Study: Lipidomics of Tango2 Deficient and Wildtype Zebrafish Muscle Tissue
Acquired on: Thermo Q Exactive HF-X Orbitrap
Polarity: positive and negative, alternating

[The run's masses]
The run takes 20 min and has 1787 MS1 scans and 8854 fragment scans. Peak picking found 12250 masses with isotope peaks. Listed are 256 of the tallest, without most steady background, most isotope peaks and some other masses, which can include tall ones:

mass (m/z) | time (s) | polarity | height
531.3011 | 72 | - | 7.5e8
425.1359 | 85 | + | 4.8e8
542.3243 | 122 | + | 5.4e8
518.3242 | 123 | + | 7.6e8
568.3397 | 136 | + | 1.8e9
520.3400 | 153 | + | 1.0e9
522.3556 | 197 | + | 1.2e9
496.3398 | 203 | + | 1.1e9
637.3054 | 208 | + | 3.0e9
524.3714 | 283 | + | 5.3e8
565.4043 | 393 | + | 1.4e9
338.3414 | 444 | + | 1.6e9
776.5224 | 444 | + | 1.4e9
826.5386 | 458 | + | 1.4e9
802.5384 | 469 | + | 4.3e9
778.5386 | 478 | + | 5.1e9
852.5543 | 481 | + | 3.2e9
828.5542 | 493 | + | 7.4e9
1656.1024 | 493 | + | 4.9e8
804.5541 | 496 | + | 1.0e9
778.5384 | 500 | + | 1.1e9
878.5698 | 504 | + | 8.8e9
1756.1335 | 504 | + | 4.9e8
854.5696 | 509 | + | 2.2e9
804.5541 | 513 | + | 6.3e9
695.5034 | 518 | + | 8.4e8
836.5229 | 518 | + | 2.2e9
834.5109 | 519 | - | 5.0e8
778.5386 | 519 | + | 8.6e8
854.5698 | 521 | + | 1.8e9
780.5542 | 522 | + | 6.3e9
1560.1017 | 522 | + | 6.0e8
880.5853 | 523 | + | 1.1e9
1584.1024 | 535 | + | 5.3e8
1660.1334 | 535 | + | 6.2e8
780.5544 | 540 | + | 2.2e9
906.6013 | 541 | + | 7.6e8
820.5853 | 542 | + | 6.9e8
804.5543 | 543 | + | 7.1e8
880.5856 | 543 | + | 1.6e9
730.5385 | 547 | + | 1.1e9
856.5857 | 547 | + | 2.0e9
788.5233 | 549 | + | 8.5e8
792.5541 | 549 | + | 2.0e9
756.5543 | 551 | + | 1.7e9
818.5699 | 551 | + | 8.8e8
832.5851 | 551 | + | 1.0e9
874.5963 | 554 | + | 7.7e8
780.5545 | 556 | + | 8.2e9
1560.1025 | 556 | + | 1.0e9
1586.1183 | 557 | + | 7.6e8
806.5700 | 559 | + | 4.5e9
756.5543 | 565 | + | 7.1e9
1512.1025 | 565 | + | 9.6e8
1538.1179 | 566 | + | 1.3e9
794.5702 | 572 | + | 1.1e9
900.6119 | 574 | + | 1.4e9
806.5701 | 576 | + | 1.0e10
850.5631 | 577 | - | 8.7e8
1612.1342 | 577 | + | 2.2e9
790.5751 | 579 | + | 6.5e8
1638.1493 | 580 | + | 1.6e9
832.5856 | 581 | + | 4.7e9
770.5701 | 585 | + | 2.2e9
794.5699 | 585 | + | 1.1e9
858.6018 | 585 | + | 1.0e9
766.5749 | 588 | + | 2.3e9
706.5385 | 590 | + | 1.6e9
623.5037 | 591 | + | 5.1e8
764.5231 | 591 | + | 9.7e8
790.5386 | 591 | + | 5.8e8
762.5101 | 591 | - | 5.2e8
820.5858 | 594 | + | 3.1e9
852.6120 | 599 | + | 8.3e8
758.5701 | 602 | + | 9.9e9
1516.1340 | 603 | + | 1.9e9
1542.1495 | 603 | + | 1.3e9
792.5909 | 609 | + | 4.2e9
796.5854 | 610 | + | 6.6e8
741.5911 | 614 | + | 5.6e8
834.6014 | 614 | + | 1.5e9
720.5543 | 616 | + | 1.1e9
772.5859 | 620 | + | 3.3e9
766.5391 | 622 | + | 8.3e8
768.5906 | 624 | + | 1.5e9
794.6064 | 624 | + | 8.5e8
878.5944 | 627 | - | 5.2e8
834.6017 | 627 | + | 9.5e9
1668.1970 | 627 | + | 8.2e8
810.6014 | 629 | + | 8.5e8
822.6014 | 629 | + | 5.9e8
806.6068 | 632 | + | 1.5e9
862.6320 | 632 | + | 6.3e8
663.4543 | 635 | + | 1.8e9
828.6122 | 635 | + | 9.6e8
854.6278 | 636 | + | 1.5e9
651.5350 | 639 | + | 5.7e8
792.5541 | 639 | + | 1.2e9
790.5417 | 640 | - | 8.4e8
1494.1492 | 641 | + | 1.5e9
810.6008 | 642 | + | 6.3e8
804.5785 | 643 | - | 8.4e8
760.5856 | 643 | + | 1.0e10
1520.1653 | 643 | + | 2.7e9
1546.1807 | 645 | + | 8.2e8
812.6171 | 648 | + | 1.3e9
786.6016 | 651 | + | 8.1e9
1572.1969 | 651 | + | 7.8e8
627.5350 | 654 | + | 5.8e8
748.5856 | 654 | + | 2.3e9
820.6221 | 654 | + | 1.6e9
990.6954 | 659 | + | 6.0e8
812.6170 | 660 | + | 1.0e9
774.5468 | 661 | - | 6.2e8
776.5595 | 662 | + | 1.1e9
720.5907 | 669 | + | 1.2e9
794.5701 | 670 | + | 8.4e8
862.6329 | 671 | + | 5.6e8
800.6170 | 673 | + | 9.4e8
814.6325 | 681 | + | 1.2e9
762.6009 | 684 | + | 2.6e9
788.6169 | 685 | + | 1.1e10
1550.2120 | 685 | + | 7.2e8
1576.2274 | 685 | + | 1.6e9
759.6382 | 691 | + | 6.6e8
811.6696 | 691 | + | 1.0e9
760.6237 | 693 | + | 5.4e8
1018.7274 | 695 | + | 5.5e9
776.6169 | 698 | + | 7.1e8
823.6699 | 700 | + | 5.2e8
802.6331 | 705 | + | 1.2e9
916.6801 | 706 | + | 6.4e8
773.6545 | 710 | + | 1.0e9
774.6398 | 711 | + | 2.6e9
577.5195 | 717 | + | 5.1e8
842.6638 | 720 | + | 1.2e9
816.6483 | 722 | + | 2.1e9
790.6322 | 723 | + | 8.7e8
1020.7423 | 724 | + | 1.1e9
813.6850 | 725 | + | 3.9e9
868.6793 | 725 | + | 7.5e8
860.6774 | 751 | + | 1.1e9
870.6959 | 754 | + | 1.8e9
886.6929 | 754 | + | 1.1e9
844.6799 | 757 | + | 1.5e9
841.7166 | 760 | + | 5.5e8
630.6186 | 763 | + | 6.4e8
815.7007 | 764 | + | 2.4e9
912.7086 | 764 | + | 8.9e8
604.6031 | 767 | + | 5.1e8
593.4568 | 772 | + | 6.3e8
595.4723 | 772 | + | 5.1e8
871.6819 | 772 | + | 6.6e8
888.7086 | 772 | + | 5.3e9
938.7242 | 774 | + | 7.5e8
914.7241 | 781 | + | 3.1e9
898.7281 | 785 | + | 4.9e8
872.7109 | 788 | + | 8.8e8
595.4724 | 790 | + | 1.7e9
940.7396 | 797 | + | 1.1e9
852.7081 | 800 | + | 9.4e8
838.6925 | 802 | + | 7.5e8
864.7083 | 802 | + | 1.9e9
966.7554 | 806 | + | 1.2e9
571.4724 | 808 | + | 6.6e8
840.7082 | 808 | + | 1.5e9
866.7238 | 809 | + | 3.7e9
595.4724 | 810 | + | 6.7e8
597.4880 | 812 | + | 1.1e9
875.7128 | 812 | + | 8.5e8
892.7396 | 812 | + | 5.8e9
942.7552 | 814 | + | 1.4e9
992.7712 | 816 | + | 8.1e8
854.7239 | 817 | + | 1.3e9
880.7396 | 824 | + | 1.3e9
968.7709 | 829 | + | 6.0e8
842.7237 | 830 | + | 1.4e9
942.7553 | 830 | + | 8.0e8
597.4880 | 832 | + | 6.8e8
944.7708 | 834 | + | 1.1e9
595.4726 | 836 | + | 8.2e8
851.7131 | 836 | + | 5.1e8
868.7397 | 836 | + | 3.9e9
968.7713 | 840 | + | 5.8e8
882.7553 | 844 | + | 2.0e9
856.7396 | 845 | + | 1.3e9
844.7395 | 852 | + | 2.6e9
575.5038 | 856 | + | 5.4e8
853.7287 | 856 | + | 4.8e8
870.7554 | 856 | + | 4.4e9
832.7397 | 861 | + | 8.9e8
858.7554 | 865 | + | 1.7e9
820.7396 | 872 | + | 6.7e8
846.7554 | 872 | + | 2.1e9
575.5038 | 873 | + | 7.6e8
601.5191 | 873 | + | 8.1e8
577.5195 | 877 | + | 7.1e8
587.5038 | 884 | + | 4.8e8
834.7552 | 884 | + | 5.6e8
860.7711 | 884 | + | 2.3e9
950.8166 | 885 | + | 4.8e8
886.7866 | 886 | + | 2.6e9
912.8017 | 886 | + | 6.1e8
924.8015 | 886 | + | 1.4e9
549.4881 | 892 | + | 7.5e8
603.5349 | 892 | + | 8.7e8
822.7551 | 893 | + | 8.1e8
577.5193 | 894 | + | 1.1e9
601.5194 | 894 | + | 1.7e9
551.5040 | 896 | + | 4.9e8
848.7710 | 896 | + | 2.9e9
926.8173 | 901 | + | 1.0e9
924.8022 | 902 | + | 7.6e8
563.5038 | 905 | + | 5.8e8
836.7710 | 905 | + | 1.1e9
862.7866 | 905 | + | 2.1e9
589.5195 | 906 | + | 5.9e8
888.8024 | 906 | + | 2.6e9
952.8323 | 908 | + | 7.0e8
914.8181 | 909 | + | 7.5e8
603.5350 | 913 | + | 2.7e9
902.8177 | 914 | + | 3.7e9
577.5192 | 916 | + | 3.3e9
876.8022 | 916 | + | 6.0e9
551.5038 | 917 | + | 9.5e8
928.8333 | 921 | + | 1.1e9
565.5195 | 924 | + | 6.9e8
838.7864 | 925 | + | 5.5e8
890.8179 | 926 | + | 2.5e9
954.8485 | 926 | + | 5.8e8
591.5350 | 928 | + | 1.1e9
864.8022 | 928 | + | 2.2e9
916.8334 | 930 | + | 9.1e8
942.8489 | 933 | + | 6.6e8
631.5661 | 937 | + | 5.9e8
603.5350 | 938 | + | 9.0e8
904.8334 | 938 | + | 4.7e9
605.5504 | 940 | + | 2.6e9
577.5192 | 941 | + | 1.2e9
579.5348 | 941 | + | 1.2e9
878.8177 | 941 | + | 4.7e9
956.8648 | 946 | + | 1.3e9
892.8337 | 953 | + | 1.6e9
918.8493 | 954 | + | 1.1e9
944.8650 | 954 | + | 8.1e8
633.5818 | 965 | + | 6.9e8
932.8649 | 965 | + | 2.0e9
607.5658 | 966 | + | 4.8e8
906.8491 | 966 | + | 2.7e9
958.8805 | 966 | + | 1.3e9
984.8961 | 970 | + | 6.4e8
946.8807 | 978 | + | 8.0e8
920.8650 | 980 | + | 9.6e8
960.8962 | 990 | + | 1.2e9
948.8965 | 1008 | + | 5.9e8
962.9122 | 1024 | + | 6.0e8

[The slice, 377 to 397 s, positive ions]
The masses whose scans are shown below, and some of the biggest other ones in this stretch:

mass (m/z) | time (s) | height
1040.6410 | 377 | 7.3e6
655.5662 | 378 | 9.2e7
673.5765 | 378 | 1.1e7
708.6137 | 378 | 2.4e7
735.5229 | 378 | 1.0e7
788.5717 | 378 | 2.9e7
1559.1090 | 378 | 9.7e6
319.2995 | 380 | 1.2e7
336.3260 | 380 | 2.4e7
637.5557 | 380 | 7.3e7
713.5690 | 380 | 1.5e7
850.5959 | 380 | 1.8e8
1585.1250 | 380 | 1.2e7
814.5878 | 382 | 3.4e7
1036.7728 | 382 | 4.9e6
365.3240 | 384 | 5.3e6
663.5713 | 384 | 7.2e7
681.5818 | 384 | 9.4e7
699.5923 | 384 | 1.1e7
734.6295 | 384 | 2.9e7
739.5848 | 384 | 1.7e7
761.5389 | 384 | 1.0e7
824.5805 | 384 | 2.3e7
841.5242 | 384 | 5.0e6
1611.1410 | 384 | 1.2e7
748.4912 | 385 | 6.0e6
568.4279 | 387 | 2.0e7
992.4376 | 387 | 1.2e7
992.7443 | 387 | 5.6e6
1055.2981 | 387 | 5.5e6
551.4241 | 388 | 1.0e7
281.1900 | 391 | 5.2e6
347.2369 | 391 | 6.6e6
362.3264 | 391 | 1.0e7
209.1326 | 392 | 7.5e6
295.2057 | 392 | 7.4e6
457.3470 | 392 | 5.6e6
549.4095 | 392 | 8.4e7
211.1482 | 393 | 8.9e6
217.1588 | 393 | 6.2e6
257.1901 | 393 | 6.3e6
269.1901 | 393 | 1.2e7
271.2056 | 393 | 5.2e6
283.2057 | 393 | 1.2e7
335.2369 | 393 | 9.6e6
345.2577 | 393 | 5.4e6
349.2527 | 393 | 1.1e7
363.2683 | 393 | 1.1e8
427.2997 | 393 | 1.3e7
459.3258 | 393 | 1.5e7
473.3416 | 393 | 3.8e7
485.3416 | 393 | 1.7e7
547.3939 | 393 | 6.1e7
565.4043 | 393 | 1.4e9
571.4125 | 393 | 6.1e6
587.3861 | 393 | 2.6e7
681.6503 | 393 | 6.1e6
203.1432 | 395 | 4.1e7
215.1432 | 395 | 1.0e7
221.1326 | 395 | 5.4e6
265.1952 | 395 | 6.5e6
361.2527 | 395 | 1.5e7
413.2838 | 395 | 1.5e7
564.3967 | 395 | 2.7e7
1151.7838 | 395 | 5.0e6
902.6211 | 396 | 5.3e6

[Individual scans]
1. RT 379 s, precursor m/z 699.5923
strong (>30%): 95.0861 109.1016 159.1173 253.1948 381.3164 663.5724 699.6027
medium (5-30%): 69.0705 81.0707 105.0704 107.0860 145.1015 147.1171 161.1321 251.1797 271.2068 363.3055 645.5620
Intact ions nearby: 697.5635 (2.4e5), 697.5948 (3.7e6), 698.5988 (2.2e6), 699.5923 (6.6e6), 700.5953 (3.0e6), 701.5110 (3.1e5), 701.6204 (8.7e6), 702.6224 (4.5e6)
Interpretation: Ion formula C45H79O5+; adduct and structure open. Likely class: Steroids and steroid derivatives.
Assigned peaks:
  m/z 69.0705 C5H9+
  m/z 81.0707 C6H9+
  m/z 95.0861 C7H11+
  m/z 105.0704 C8H9+
  m/z 107.0860 C8H11+
  m/z 109.1016 C8H13+
  m/z 145.1015 C11H13+
  m/z 147.1171 C11H15+
  m/z 159.1173 C12H15+
  m/z 251.1797 C19H23+
  m/z 271.2068 C19H27O+
  m/z 363.3055 C27H39+
  m/z 381.3164 C27H41O+
  m/z 645.5620 C45H73O2+ loss of 3 H2O
  m/z 663.5724 C45H75O3+ loss of 2 H2O
  m/z 699.6027 precursor

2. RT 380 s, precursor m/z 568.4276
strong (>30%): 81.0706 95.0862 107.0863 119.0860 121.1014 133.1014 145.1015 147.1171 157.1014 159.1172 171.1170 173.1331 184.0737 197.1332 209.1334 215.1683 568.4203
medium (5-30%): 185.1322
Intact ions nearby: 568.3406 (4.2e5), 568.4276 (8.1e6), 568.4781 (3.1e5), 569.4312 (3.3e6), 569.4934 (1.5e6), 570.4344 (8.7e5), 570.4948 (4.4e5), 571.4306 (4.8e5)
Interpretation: By mass alone: 173.1331 C13H17+, 171.1170 C13H15+, 159.1172 C12H15+, 157.1014 C12H13+, 147.1171 C11H15+, 145.1015 C11H13+, 133.1014 C10H13+, 121.1014 C9H13+, 119.0860 C9H11+, 107.0863 C8H11+, 95.0862 C7H11+, 81.0706 C6H9+.

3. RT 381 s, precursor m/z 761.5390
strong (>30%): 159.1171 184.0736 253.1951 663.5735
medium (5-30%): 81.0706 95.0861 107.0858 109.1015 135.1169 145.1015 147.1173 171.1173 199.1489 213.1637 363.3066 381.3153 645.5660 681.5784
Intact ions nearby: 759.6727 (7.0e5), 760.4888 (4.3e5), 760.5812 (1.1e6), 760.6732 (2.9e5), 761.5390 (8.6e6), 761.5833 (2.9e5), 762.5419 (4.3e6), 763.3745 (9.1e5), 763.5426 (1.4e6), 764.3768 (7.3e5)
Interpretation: By mass alone: 171.1173 C13H15+, 159.1171 C12H15+, 147.1173 C11H15+, 145.1015 C11H13+, 135.1169 C10H15+, 109.1015 C8H13+, 107.0858 C8H11+, 95.0861 C7H11+, 81.0706 C6H9+.

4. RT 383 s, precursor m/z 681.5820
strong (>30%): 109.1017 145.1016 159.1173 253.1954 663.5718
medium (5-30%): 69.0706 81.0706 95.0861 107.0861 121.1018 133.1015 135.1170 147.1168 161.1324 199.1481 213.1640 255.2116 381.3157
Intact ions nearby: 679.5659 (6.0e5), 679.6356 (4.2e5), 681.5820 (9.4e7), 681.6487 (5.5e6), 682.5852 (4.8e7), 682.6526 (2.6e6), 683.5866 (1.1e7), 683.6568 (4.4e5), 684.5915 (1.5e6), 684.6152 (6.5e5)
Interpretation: Comes out with scan 1, and the two masses fit one molecule, C45H78O5, as [M+H]+ there and [M+H-H2O]+ here. That would make the ion C45H77O4+.
Assigned peaks:
  m/z 69.0706 C5H9+
  m/z 81.0706 C6H9+
  m/z 95.0861 C7H11+
  m/z 107.0861 C8H11+
  m/z 109.1017 C8H13+
  m/z 121.1018 C9H13+
  m/z 133.1015 C10H13+
  m/z 135.1170 C10H15+
  m/z 145.1016 C11H13+
  m/z 147.1168 C11H15+
  m/z 159.1173 C12H15+
  m/z 161.1324 C12H17+
  m/z 199.1481 C15H19+
  m/z 213.1640 C16H21+
  m/z 253.1954 C19H25+
  m/z 255.2116 C19H27+
  m/z 381.3157 C27H41O+
  m/z 663.5718 C45H75O3+ loss of H2O

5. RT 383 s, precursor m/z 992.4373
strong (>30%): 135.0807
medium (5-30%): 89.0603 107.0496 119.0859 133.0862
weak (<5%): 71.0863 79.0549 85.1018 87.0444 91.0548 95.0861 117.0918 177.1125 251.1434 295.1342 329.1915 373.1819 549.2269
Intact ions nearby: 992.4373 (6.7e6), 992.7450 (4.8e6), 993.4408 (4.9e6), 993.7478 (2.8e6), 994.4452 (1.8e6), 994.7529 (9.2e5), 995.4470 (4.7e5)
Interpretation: By mass alone: 135.0807 C9H11O+, 133.0862 C6H13O3+, 119.0859 C9H11+, 107.0496 C7H7O+, 89.0603 C4H9O2+.

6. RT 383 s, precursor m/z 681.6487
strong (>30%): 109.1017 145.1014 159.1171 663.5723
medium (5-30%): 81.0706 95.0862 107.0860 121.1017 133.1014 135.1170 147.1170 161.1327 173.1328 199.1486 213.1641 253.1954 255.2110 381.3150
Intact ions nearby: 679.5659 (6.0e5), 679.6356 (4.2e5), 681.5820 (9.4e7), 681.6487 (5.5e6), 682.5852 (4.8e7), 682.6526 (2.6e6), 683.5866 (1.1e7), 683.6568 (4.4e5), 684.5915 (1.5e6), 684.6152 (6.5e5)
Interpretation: Likely formula C42H84N2O4 ([M+H]+, ion C42H85N2O4+). A better scan would help confirm this. The spectrum may be mixed.
Candidates for C42H84N2O4 [M+H]+, with the chance of each:
  0.15 CCCCCCC(O)CCCCCCCCCCC(=O)NCCCCCCNC(=O)CCCCCCCCCCC(O)CCCCCC
  0.85 other
Assigned peaks:
  m/z 81.0706 C6H9+
  m/z 95.0862 C7H11+
  m/z 107.0860 C8H11+
  m/z 109.1017 C8H13+
  m/z 121.1017 C9H13+
  m/z 133.1014 C10H13+
  m/z 135.1170 C10H15+
  m/z 145.1014 C11H13+
  m/z 147.1170 C11H15+
  m/z 159.1171 C12H15+
  m/z 161.1327 C12H17+
  m/z 173.1328 C13H17+
  m/z 199.1486 C15H19+
  m/z 213.1641 C16H21+
  m/z 253.1954 C19H25+
  m/z 255.2110 C19H27+

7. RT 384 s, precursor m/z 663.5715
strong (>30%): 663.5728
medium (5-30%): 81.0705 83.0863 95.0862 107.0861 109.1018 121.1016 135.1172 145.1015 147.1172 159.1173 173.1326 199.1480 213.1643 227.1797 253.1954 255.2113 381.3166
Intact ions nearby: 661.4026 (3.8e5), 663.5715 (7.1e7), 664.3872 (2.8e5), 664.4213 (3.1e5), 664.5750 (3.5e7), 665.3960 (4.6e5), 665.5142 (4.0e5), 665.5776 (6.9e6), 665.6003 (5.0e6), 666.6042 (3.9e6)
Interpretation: Appears at about the same time as scan 1, and together they fit one molecule, C45H78O5, as [M+H]+ there and [M+H-2H2O]+ here. Going by this scan only: Formula candidates: C45H75O3+, score 0.82. Under C45H75O3+: fragments: 381.3166 C27H41O+, 255.2113 C19H27+, 253.1954 C19H25+, 227.1797 C17H23+, 213.1643 C16H21+, 173.1326 C13H17+, 159.1173 C12H15+, 147.1172 C11H15+, 145.1015 C11H13+, 135.1172 C10H15+, 121.1016 C9H13+, 109.1018 C8H13+, 107.0861 C8H11+, 95.0862 C7H11+, 83.0863 C6H11+, 81.0705 C6H9+.

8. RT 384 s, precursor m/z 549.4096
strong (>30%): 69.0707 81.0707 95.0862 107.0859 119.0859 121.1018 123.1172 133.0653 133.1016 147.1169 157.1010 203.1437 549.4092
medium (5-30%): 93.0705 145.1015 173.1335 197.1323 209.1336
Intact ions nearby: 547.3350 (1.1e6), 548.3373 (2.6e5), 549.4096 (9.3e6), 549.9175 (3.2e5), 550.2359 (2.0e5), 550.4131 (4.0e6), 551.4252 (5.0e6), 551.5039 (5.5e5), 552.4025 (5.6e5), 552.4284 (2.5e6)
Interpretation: Best ion formula, uncertain: C40H53O+. Likely class: Prenol lipids.
Assigned peaks:
  m/z 69.0707 C5H9+
  m/z 81.0707 C6H9+
  m/z 93.0705 C7H9+
  m/z 95.0862 C7H11+
  m/z 107.0859 C8H11+
  m/z 119.0859 C9H11+
  m/z 121.1018 C9H13+
  m/z 123.1172 C9H15+
  m/z 133.0653 C9H9O+
  m/z 133.1016 C10H13+
  m/z 145.1015 C11H13+
  m/z 147.1169 C11H15+
  m/z 157.1010 C12H13+
  m/z 173.1335 C13H17+
  m/z 203.1437 C14H19O+
  m/z 209.1336 C16H17+
  m/z 549.4092 precursor

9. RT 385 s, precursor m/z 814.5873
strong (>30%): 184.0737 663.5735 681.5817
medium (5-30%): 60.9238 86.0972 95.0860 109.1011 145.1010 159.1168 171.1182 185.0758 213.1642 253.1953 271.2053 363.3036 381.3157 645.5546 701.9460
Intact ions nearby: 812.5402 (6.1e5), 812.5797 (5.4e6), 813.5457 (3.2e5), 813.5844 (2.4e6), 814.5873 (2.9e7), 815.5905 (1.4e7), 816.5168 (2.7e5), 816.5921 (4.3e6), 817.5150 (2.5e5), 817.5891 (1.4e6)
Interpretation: Best ion formula, uncertain: C45H83NO9P+. What was isolated is the M+2 isotope of that ion.

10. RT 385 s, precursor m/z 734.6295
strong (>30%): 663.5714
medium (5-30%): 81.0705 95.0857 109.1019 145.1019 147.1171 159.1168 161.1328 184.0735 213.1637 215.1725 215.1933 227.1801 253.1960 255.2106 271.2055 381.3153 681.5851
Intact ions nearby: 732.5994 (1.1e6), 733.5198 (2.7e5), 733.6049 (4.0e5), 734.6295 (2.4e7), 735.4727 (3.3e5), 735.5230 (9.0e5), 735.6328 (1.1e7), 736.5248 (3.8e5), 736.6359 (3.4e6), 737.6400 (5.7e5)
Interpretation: Likely formula C45H80O6 ([M+NH4]+, ion C45H84NO6+).

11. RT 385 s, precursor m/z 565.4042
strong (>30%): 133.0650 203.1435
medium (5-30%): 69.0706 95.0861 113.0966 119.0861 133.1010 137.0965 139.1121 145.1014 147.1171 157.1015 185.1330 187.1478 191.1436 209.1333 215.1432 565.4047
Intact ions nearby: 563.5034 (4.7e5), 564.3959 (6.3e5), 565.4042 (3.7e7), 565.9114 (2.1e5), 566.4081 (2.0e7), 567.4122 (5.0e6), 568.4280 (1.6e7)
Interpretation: Neutral formula C40H52O2 ([M+H]+); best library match Canthaxanthin (Euglenanone), SMILES O=C1CCC(C)(C)C(C=CC(C)=CC=CC(C)=CC=CC=C(C)C=CC=C(C)C=CC2=C(C)C(=O)CCC2(C)C)=C1C. Compound class: Prenol lipids.
Assigned peaks:
  m/z 69.0706 C5H9+
  m/z 95.0861 C7H11+
  m/z 113.0966 C7H13O+
  m/z 119.0861 C9H11+
  m/z 133.0650 C9H9O+
  m/z 133.1010 C10H13+
  m/z 137.0965 C9H13O+
  m/z 139.1121 C9H15O+
  m/z 145.1014 C11H13+
  m/z 147.1171 C11H15+
  m/z 157.1015 C12H13+
  m/z 185.1330 C14H17+
  m/z 191.1436 C13H19O+
  m/z 203.1435 C14H19O+
  m/z 209.1333 C16H17+
  m/z 215.1432 C15H19O+
  m/z 565.4047 precursor

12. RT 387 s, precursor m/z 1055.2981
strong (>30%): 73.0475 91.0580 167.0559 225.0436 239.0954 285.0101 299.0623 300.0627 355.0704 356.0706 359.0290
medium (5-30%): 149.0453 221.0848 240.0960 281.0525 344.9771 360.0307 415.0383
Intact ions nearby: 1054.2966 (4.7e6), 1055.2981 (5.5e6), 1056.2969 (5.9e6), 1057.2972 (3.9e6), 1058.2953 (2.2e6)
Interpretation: By mass alone: 149.0453 C5H9O5+.

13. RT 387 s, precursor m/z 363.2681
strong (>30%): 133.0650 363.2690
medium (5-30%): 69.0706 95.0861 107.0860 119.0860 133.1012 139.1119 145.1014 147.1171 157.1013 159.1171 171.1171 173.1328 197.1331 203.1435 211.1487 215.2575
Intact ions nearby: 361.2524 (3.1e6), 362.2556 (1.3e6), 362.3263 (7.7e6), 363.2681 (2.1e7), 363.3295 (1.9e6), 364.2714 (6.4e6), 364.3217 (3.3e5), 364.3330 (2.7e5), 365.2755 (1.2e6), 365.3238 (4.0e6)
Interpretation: Best ion formula, uncertain: C26H35O+.
Assigned peaks:
  m/z 69.0706 C5H9+
  m/z 95.0861 C7H11+
  m/z 107.0860 C8H11+
  m/z 119.0860 C9H11+
  m/z 133.0650 C9H9O+
  m/z 133.1012 C10H13+
  m/z 139.1119 C9H15O+
  m/z 145.1014 C11H13+
  m/z 147.1171 C11H15+
  m/z 157.1013 C12H13+
  m/z 159.1171 C12H15+
  m/z 171.1171 C13H15+
  m/z 173.1328 C13H17+
  m/z 197.1331 C15H17+
  m/z 203.1435 C14H19O+
  m/z 211.1487 C16H19+
  m/z 363.2690 precursor

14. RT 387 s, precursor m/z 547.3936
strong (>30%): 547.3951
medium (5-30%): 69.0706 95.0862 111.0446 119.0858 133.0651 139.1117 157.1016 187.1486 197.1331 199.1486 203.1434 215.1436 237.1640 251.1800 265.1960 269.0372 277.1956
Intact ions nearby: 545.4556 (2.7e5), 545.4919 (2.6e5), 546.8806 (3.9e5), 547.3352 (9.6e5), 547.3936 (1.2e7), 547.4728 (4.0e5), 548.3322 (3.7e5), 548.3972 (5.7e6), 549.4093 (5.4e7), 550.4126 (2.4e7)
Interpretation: Likely formula C40H50O ([M+H]+, ion C40H51O+). Likely class: Prenol lipids.
Assigned peaks:
  m/z 69.0706 C5H9+
  m/z 95.0862 C7H11+
  m/z 119.0858 C9H11+
  m/z 133.0651 C9H9O+
  m/z 139.1117 C9H15O+
  m/z 157.1016 C12H13+
  m/z 187.1486 C14H19+
  m/z 197.1331 C15H17+
  m/z 199.1486 C15H19+
  m/z 203.1434 C14H19O+
  m/z 215.1436 C15H19O+
  m/z 237.1640 C18H21+
  m/z 251.1800 C19H23+
  m/z 265.1960 C20H25+
  m/z 277.1956 C21H25+
  m/z 547.3951 precursor

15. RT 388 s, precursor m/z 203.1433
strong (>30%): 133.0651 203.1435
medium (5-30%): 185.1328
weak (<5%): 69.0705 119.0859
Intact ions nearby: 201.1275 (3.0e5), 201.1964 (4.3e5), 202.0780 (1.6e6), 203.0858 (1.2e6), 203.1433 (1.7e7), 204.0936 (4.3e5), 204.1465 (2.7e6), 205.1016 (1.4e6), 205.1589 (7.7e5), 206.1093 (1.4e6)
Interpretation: Appears at about the same time as scan 11, which has this ion among its fragments, so it may be a piece formed before the scan. Without that clue: Ion formula C14H19O+; adduct and structure open.
Assigned peaks:
  m/z 119.0859 C9H11+ loss of C5H8O
  m/z 133.0651 C9H9O+ loss of C5H10
  m/z 185.1328 C14H17+ loss of H2O
  m/z 203.1435 precursor

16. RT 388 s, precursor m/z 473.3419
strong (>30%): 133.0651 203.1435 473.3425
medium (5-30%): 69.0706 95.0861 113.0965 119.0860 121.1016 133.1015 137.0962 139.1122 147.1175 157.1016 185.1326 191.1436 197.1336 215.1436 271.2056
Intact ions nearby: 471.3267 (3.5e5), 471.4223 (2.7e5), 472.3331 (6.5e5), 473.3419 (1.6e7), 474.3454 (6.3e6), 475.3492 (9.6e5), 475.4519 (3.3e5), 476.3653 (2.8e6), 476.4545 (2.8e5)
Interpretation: Best ion formula, uncertain: C33H45O2+.
Assigned peaks:
  m/z 69.0706 C5H9+
  m/z 95.0861 C7H11+
  m/z 113.0965 C7H13O+
  m/z 119.0860 C9H11+
  m/z 121.1016 C9H13+
  m/z 133.0651 C9H9O+
  m/z 133.1015 C10H13+
  m/z 137.0962 C9H13O+
  m/z 139.1122 C9H15O+
  m/z 147.1175 C11H15+
  m/z 157.1016 C12H13+
  m/z 185.1326 C14H17+
  m/z 191.1436 C13H19O+
  m/z 197.1336 C15H17+
  m/z 203.1435 C14H19O+
  m/z 215.1436 C15H19O+
  m/z 473.3425 precursor

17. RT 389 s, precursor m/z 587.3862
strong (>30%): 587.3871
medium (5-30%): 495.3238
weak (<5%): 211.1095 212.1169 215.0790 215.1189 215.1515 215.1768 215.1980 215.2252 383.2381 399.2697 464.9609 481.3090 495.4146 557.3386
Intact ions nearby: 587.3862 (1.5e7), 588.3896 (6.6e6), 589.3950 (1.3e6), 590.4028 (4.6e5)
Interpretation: Elutes with scan 11, and together they fit one molecule, C40H52O2, as [M+H]+ there and [M+Na]+ here. The ion is then C40H52NaO2+.

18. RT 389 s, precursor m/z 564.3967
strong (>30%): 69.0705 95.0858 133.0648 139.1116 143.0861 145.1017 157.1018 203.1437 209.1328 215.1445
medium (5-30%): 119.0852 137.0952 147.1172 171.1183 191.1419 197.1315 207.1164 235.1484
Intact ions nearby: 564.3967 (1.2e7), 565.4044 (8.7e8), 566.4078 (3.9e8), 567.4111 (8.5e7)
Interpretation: By mass alone: 157.1018 C12H13+, 147.1172 C11H15+, 145.1017 C11H13+, 143.0861 C11H11+, 95.0858 C7H11+, 69.0705 C5H9+.

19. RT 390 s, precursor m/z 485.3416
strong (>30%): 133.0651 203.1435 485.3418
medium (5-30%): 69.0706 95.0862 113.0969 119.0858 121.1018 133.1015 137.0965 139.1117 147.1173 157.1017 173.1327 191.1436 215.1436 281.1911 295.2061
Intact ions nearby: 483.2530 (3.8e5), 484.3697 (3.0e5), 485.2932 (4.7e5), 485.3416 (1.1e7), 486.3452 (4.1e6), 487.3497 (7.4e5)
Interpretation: Likely formula C34H44O2 ([M+H]+, ion C34H45O2+).
Candidates for C34H44O2 [M+H]+, with the chance of each:
  0.09 CC(C=CC1=C(C)C(=O)CCC1(C)C)=CC=CC=CC=CC=C(C)C=CC1=C(C)C(=O)CCC1(C)C (in silico)
  0.05 CCC(=O)C=CC(C)=CC=CC(C)=CC=CC=C(C)C=CC=C(C)C=CC1=C(C)C(=O)CCC1(C)C (in silico)
  0.03 Tangeraxanthin, CC(=O)C=CC=C(C)C=CC=C(C)C=CC=CC(C)=CC=CC(C)=CC=C1C(C)=CC(O)CC1(C)C
  0.83 other
Assigned peaks:
  m/z 69.0706 C5H9+
  m/z 95.0862 C7H11+
  m/z 113.0969 C7H13O+
  m/z 119.0858 C9H11+
  m/z 121.1018 C9H13+
  m/z 133.0651 C9H9O+
  m/z 133.1015 C10H13+
  m/z 137.0965 C9H13O+
  m/z 139.1117 C9H15O+
  m/z 147.1173 C11H15+
  m/z 157.1017 C12H13+
  m/z 173.1327 C13H17+
  m/z 191.1436 C13H19O+
  m/z 203.1435 C14H19O+
  m/z 215.1436 C15H19O+
  m/z 281.1911 C20H25O+
  m/z 295.2061 C21H27O+
  m/z 485.3418 precursor

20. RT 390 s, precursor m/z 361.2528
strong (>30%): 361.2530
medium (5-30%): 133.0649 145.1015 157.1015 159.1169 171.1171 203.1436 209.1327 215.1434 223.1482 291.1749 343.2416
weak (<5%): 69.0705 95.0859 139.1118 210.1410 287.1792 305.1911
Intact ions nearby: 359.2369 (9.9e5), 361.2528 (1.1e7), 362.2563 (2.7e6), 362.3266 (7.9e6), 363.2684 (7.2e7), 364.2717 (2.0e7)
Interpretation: The ion is best explained as C26H33O+.
Assigned peaks:
  m/z 69.0705 C5H9+
  m/z 95.0859 C7H11+
  m/z 133.0649 C9H9O+
  m/z 139.1118 C9H15O+
  m/z 145.1015 C11H13+
  m/z 157.1015 C12H13+
  m/z 159.1169 C12H15+
  m/z 171.1171 C13H15+
  m/z 203.1436 C14H19O+
  m/z 209.1327 C16H17+
  m/z 210.1410 C16H18+•
  m/z 215.1434 C15H19O+
  m/z 223.1482 C17H19+
  m/z 291.1749 C21H23O+ loss of C5H10
  m/z 305.1911 C22H25O+ loss of C4H8
  m/z 361.2530 precursor

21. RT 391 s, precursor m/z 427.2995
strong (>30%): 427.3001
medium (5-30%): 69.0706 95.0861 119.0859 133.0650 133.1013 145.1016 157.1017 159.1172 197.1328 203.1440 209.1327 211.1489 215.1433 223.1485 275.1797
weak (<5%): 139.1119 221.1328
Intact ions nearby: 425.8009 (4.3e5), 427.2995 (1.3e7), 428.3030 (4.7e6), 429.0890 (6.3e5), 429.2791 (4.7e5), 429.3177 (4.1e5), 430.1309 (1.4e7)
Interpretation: Precursor ion composition C31H39O+; no structure assigned.
Assigned peaks:
  m/z 69.0706 C5H9+
  m/z 95.0861 C7H11+
  m/z 119.0859 C9H11+
  m/z 133.0650 C9H9O+
  m/z 133.1013 C10H13+
  m/z 139.1119 C9H15O+
  m/z 145.1016 C11H13+
  m/z 157.1017 C12H13+
  m/z 159.1172 C12H15+
  m/z 197.1328 C15H17+
  m/z 203.1440 C14H19O+
  m/z 209.1327 C16H17+
  m/z 211.1489 C16H19+
  m/z 215.1433 C15H19O+
  m/z 221.1328 C17H17+
  m/z 223.1485 C17H19+
  m/z 275.1797 C21H23+
  m/z 427.3001 precursor

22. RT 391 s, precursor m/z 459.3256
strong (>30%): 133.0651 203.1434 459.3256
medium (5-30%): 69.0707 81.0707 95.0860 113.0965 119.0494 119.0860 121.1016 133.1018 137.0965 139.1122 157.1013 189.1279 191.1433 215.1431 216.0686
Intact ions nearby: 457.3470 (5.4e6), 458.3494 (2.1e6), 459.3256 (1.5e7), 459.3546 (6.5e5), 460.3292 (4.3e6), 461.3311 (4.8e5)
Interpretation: Best ion formula, uncertain: C32H43O2+.
Assigned peaks:
  m/z 69.0707 C5H9+
  m/z 81.0707 C6H9+
  m/z 95.0860 C7H11+
  m/z 113.0965 C7H13O+
  m/z 119.0494 C8H7O+
  m/z 119.0860 C9H11+
  m/z 121.1016 C9H13+
  m/z 133.0651 C9H9O+
  m/z 133.1018 C10H13+
  m/z 137.0965 C9H13O+
  m/z 139.1122 C9H15O+
  m/z 157.1013 C12H13+
  m/z 189.1279 C13H17O+
  m/z 191.1433 C13H19O+
  m/z 203.1434 C14H19O+
  m/z 215.1431 C15H19O+
  m/z 459.3256 precursor

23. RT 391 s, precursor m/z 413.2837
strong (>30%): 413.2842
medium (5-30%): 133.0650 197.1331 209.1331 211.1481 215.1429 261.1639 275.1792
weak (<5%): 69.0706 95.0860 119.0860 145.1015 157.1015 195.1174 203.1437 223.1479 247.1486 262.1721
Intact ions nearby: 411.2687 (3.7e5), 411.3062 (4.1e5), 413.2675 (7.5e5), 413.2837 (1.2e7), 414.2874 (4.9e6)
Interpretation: By mass alone: 157.1015 C12H13+, 145.1015 C11H13+, 119.0860 C9H11+, 95.0860 C7H11+, 69.0706 C5H9+.

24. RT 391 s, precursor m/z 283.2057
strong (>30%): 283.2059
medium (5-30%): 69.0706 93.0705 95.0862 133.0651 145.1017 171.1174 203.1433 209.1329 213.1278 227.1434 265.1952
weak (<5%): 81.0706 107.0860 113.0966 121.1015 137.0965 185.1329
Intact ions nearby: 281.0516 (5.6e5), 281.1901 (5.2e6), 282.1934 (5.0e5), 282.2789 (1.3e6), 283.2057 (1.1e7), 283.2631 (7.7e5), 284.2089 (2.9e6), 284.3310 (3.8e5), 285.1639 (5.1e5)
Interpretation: Ion formula C20H27O+; adduct and structure open.
Assigned peaks:
  m/z 69.0706 C5H9+
  m/z 81.0706 C6H9+
  m/z 93.0705 C7H9+
  m/z 95.0862 C7H11+
  m/z 107.0860 C8H11+
  m/z 113.0966 C7H13O+
  m/z 121.1015 C9H13+
  m/z 133.0651 C9H9O+
  m/z 137.0965 C9H13O+
  m/z 145.1017 C11H13+
  m/z 171.1174 C13H15+
  m/z 185.1329 C14H17+ loss of C6H10O
  m/z 203.1433 C14H19O+ loss of C6H8
  m/z 209.1329 C16H17+ loss of C4H10O
  m/z 213.1278 C15H17O+ loss of C5H10
  m/z 227.1434 C16H19O+ loss of C4H8
  m/z 283.2059 precursor

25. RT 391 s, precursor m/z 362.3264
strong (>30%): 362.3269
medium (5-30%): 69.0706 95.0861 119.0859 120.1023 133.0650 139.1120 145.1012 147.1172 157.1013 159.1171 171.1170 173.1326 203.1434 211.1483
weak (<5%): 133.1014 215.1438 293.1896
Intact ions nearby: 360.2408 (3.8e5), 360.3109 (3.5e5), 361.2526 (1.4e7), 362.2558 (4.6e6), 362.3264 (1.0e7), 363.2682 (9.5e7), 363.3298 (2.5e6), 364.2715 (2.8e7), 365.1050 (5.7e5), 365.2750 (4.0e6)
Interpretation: Likely formula C20H44NO4 ([M]+, ion C20H44NO4+). Likely class: Organonitrogen compounds. A better scan would help confirm this.
Candidates for C20H44NO4 [M]+, with the chance of each:
  0.34 CCCCCCCCCCCCOCC(O)C[N+](C)(CCO)CCO
  0.66 other
Assigned peaks:
  m/z 69.0706 C5H9+
  m/z 95.0861 C7H11+
  m/z 119.0859 C9H11+
  m/z 120.1023 C5H14NO2+
  m/z 133.1014 C10H13+
  m/z 139.1120 C9H15O+
  m/z 145.1012 C11H13+
  m/z 147.1172 C11H15+
  m/z 159.1171 C12H15+
  m/z 173.1326 C13H17+
  m/z 362.3269 precursor

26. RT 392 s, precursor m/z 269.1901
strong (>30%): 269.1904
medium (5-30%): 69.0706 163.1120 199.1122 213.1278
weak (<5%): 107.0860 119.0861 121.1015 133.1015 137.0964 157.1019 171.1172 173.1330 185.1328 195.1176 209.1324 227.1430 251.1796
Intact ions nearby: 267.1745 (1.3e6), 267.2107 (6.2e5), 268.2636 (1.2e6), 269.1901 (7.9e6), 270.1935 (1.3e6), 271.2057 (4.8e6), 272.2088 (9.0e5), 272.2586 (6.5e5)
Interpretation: Ion formula C19H25O+; adduct and structure open.
Assigned peaks:
  m/z 69.0706 C5H9+
  m/z 107.0860 C8H11+
  m/z 119.0861 C9H11+
  m/z 121.1015 C9H13+
  m/z 133.1015 C10H13+
  m/z 137.0964 C9H13O+
  m/z 157.1019 C12H13+
  m/z 163.1120 C11H15O+
  m/z 171.1172 C13H15+ loss of C6H10O
  m/z 173.1330 C13H17+ loss of C6H8O
  m/z 185.1328 C14H17+ loss of C5H8O
  m/z 195.1176 C15H15+ loss of C4H10O
  m/z 199.1122 C14H15O+ loss of C5H10
  m/z 213.1278 C15H17O+ loss of C4H8
  m/z 251.1796 C19H23+ loss of H2O
  m/z 269.1904 precursor

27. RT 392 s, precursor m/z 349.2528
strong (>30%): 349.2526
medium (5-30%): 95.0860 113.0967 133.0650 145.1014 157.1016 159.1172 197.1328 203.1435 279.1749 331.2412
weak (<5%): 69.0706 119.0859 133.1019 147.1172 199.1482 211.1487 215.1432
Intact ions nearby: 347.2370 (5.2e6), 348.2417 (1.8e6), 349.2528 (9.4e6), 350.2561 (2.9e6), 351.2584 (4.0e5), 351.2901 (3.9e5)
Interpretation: Best ion formula, uncertain: C25H33O+.
Assigned peaks:
  m/z 69.0706 C5H9+
  m/z 95.0860 C7H11+
  m/z 113.0967 C7H13O+
  m/z 119.0859 C9H11+
  m/z 133.0650 C9H9O+
  m/z 133.1019 C10H13+
  m/z 145.1014 C11H13+
  m/z 147.1172 C11H15+
  m/z 157.1016 C12H13+
  m/z 159.1172 C12H15+
  m/z 197.1328 C15H17+
  m/z 199.1482 C15H19+
  m/z 203.1435 C14H19O+
  m/z 211.1487 C16H19+
  m/z 215.1432 C15H19O+
  m/z 279.1749 C20H23O+ loss of C5H10
  m/z 349.2526 precursor

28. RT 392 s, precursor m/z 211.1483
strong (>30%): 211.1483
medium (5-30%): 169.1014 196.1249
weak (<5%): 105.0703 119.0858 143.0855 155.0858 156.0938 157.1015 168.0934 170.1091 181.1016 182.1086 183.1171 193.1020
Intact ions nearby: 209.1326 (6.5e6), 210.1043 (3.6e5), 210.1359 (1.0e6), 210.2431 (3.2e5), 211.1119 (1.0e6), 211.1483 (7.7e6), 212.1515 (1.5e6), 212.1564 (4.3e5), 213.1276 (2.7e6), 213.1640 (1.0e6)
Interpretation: Comes out with scan 13, whose fragments include this mass, so it may be a piece broken off in the ion source. Without that clue: Ion formula C16H19+; adduct and structure open.
Assigned peaks:
  m/z 105.0703 C8H9+
  m/z 119.0858 C9H11+ loss of C7H8
  m/z 143.0855 C11H11+ loss of C5H8
  m/z 155.0858 C12H11+ loss of C4H8
  m/z 157.1015 C12H13+ loss of C4H6
  m/z 169.1014 C13H13+ loss of C3H6
  m/z 170.1091 C13H14+•
  m/z 181.1016 C14H13+ loss of C2H6
  m/z 183.1171 C14H15+ loss of C2H4
  m/z 196.1249 C15H16+•
  m/z 211.1483 precursor

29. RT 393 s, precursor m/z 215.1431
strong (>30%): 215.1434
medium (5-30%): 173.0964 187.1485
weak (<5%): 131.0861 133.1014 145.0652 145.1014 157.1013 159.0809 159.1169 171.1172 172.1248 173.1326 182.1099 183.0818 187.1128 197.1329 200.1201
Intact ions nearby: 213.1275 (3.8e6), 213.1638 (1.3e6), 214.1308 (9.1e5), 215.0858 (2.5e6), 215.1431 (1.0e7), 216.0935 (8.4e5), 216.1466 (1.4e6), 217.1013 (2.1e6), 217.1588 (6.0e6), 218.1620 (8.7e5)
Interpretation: Elutes with scan 11, which has this ion among its fragments, so it may be a piece broken off in the ion source. Going by this scan only: Best ion formula, uncertain: C15H19O+. This spectrum alone may not be enough to confirm it.
Assigned peaks:
  m/z 133.1014 C10H13+ loss of C5H6O
  m/z 145.0652 C10H9O+ loss of C5H10
  m/z 145.1014 C11H13+ loss of C4H6O
  m/z 157.1013 C12H13+ loss of C3H6O
  m/z 159.0809 C11H11O+ loss of C4H8
  m/z 159.1169 C12H15+ loss of C3H4O
  m/z 171.1172 C13H15+ loss of C2H4O
  m/z 172.1248 C13H16+•
  m/z 173.0964 C12H13O+ loss of C3H6
  m/z 173.1326 C13H17+ loss of C2H2O
  m/z 187.1128 C13H15O+ loss of C2H4
  m/z 187.1485 C14H19+ loss of CO
  m/z 197.1329 C15H17+ loss of H2O
  m/z 200.1201 C14H16O+•
  m/z 215.1434 precursor

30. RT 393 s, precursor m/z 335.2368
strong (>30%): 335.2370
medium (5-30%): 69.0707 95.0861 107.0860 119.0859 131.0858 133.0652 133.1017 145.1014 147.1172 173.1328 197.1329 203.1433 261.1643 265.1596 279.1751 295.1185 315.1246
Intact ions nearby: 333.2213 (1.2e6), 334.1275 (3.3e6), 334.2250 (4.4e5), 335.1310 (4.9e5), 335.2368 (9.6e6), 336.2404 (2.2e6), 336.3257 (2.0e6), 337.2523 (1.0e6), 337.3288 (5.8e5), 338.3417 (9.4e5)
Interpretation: Best ion formula, uncertain: C24H31O+. This spectrum alone may not be enough to confirm it.
Assigned peaks:
  m/z 69.0707 C5H9+
  m/z 95.0861 C7H11+
  m/z 107.0860 C8H11+
  m/z 119.0859 C9H11+
  m/z 131.0858 C10H11+
  m/z 133.0652 C9H9O+
  m/z 133.1017 C10H13+
  m/z 145.1014 C11H13+
  m/z 147.1172 C11H15+
  m/z 173.1328 C13H17+
  m/z 197.1329 C15H17+
  m/z 203.1433 C14H19O+
  m/z 261.1643 C20H21+ loss of C4H10O
  m/z 265.1596 C19H21O+ loss of C5H10
  m/z 279.1751 C20H23O+ loss of C4H8
  m/z 335.2370 precursor

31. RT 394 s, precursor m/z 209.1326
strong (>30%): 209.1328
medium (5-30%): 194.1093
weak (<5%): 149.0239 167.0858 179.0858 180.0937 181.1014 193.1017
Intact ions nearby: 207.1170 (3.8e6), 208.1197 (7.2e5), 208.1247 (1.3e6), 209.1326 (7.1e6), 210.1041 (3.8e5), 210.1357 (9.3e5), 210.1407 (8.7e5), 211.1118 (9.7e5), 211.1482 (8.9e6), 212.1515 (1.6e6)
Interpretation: Appears at about the same time as scan 20, which has this ion among its fragments, so it may be a piece broken off in the ion source. Going by this scan only: Ion formula C16H17+; adduct and structure open.
Assigned peaks:
  m/z 167.0858 C13H11+ loss of C3H6
  m/z 179.0858 C14H11+ loss of C2H6
  m/z 181.1014 C14H13+ loss of C2H4
  m/z 193.1017 C15H13+ loss of CH4
  m/z 194.1093 C15H14+•
  m/z 209.1328 precursor

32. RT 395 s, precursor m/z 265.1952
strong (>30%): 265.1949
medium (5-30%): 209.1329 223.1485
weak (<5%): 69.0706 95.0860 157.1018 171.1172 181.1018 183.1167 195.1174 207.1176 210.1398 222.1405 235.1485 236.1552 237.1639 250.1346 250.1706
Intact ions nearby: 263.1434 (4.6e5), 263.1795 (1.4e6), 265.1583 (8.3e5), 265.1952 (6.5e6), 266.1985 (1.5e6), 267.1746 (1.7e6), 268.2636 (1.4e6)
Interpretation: Elutes with scan 14, which has this ion among its fragments, so it may be a piece broken off in the ion source. Going by this scan only: Ion formula C20H25+; adduct and structure open.
Assigned peaks:
  m/z 69.0706 C5H9+
  m/z 95.0860 C7H11+
  m/z 157.1018 C12H13+
  m/z 171.1172 C13H15+ loss of C7H10
  m/z 181.1018 C14H13+ loss of C6H12
  m/z 195.1174 C15H15+ loss of C5H10
  m/z 209.1329 C16H17+ loss of C4H8
  m/z 223.1485 C17H19+ loss of C3H6
  m/z 237.1639 C18H21+ loss of C2H4
  m/z 265.1949 precursor

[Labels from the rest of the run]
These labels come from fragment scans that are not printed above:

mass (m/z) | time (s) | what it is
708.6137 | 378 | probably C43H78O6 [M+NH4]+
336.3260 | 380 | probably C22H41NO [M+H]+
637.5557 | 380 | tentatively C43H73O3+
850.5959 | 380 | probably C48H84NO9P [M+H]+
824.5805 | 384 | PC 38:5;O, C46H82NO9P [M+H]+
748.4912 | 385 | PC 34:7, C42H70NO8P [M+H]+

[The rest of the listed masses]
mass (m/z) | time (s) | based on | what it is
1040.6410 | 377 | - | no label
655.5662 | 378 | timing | probably [M+H-2H2O]+ of the molecule that gives 708.6137 (C43H78O6)
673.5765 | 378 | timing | probably [M+H-H2O]+ of the molecule that gives 708.6137 (C43H78O6)
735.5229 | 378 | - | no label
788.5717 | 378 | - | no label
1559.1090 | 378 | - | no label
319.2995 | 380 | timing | probably [M+H-NH3]+ of the molecule that gives 336.3260 (C22H41NO)
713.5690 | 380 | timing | probably [M+Na]+ of the molecule that gives 708.6137 (C43H78O6)
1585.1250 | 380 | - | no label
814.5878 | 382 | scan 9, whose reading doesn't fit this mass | no label
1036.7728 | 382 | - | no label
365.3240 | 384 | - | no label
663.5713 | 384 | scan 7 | no label
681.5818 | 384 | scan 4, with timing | probably [M+H-2H2O]+ of the molecule that gives 734.6295 (C45H80O6)
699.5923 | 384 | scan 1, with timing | probably [M+H-H2O]+ of the molecule that gives 734.6295 (C45H80O6)
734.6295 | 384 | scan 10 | probably C45H80O6 [M+NH4]+
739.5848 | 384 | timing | probably [M+Na]+ of the molecule that gives 734.6295 (C45H80O6)
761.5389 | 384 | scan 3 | no label
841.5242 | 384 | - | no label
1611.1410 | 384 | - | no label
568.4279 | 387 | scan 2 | no label
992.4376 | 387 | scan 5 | no label
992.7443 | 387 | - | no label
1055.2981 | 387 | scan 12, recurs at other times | no label (perhaps background, or a peak's tail)
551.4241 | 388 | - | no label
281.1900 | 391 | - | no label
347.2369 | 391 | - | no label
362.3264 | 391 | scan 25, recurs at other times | probably C20H44NO4 [M]+ (perhaps background, or a peak's tail)
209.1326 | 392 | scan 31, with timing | C16H17+, probably an in-source fragment of the molecule that gives 361.2527 (C26H33O+)
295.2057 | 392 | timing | probably an in-source fragment of the molecule that gives 485.3416 (C34H44O2)
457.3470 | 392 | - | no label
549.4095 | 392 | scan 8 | tentatively C40H53O+
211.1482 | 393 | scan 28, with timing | C16H19+, probably an in-source fragment of the molecule that gives 363.2683 (tentatively C26H35O+)
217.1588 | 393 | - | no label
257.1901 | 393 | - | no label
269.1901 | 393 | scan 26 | C19H25O+
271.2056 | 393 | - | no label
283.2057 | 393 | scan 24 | C20H27O+
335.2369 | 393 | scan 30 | tentatively C24H31O+
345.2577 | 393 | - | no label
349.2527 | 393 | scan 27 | tentatively C25H33O+
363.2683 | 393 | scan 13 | tentatively C26H35O+
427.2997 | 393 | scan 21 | C31H39O+
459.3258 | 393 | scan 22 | tentatively C32H43O2+
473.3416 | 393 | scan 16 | tentatively C33H45O2+
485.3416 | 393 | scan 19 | probably C34H44O2 [M+H]+
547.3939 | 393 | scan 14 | probably C40H50O [M+H]+
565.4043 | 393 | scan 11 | putatively Canthaxanthin (Euglenanone), C40H52O2 [M+H]+
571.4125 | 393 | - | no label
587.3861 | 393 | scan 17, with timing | probably [M+Na]+ of the molecule that gives 565.4043 (putatively Canthaxanthin (Euglenanone))
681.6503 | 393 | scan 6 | probably C42H84N2O4 [M+H]+ (the spectrum may be mixed)
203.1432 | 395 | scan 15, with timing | C14H19O+, probably an in-source fragment of the molecule that gives 565.4043 (putatively Canthaxanthin (Euglenanone))
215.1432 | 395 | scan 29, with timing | C15H19O+, probably an in-source fragment of the molecule that gives 565.4043 (putatively Canthaxanthin (Euglenanone))
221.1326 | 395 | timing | probably an in-source fragment of the molecule that gives 427.2997 (C31H39O+)
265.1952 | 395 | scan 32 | C20H25+
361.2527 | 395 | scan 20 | C26H33O+
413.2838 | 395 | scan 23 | no label
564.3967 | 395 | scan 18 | no label
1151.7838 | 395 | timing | probably [2M+Na]+ of the molecule that gives 565.4043 (putatively Canthaxanthin (Euglenanone))
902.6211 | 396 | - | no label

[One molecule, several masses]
- At 378 s, 4 masses probably come from one molecule, C43H78O6: 708.6137 [M+NH4]+, 713.5690 [M+Na]+, 673.5765 [M+H-H2O]+ and 655.5662 [M+H-2H2O]+.
- At 380 s, 2 masses probably come from one molecule, C22H41NO: 336.3260 [M+H]+ and 319.2995 [M+H-NH3]+.
- At 384 s, 4 masses probably come from one molecule, C45H80O6: 734.6295 [M+NH4]+, 739.5848 [M+Na]+, 699.5923 [M+H-H2O]+ and 681.5818 [M+H-2H2O]+.
- At 393 s, 5 masses probably come from one molecule, putatively Canthaxanthin (Euglenanone) (C40H52O2): 565.4043 [M+H]+, 587.3861 [M+Na]+, 1151.7838 [2M+Na]+, 203.1432 fragment and 215.1432 fragment.
- At 393 s, 2 masses probably come from one molecule, C34H44O2: 485.3416 [M+H]+ and 295.2057 fragment.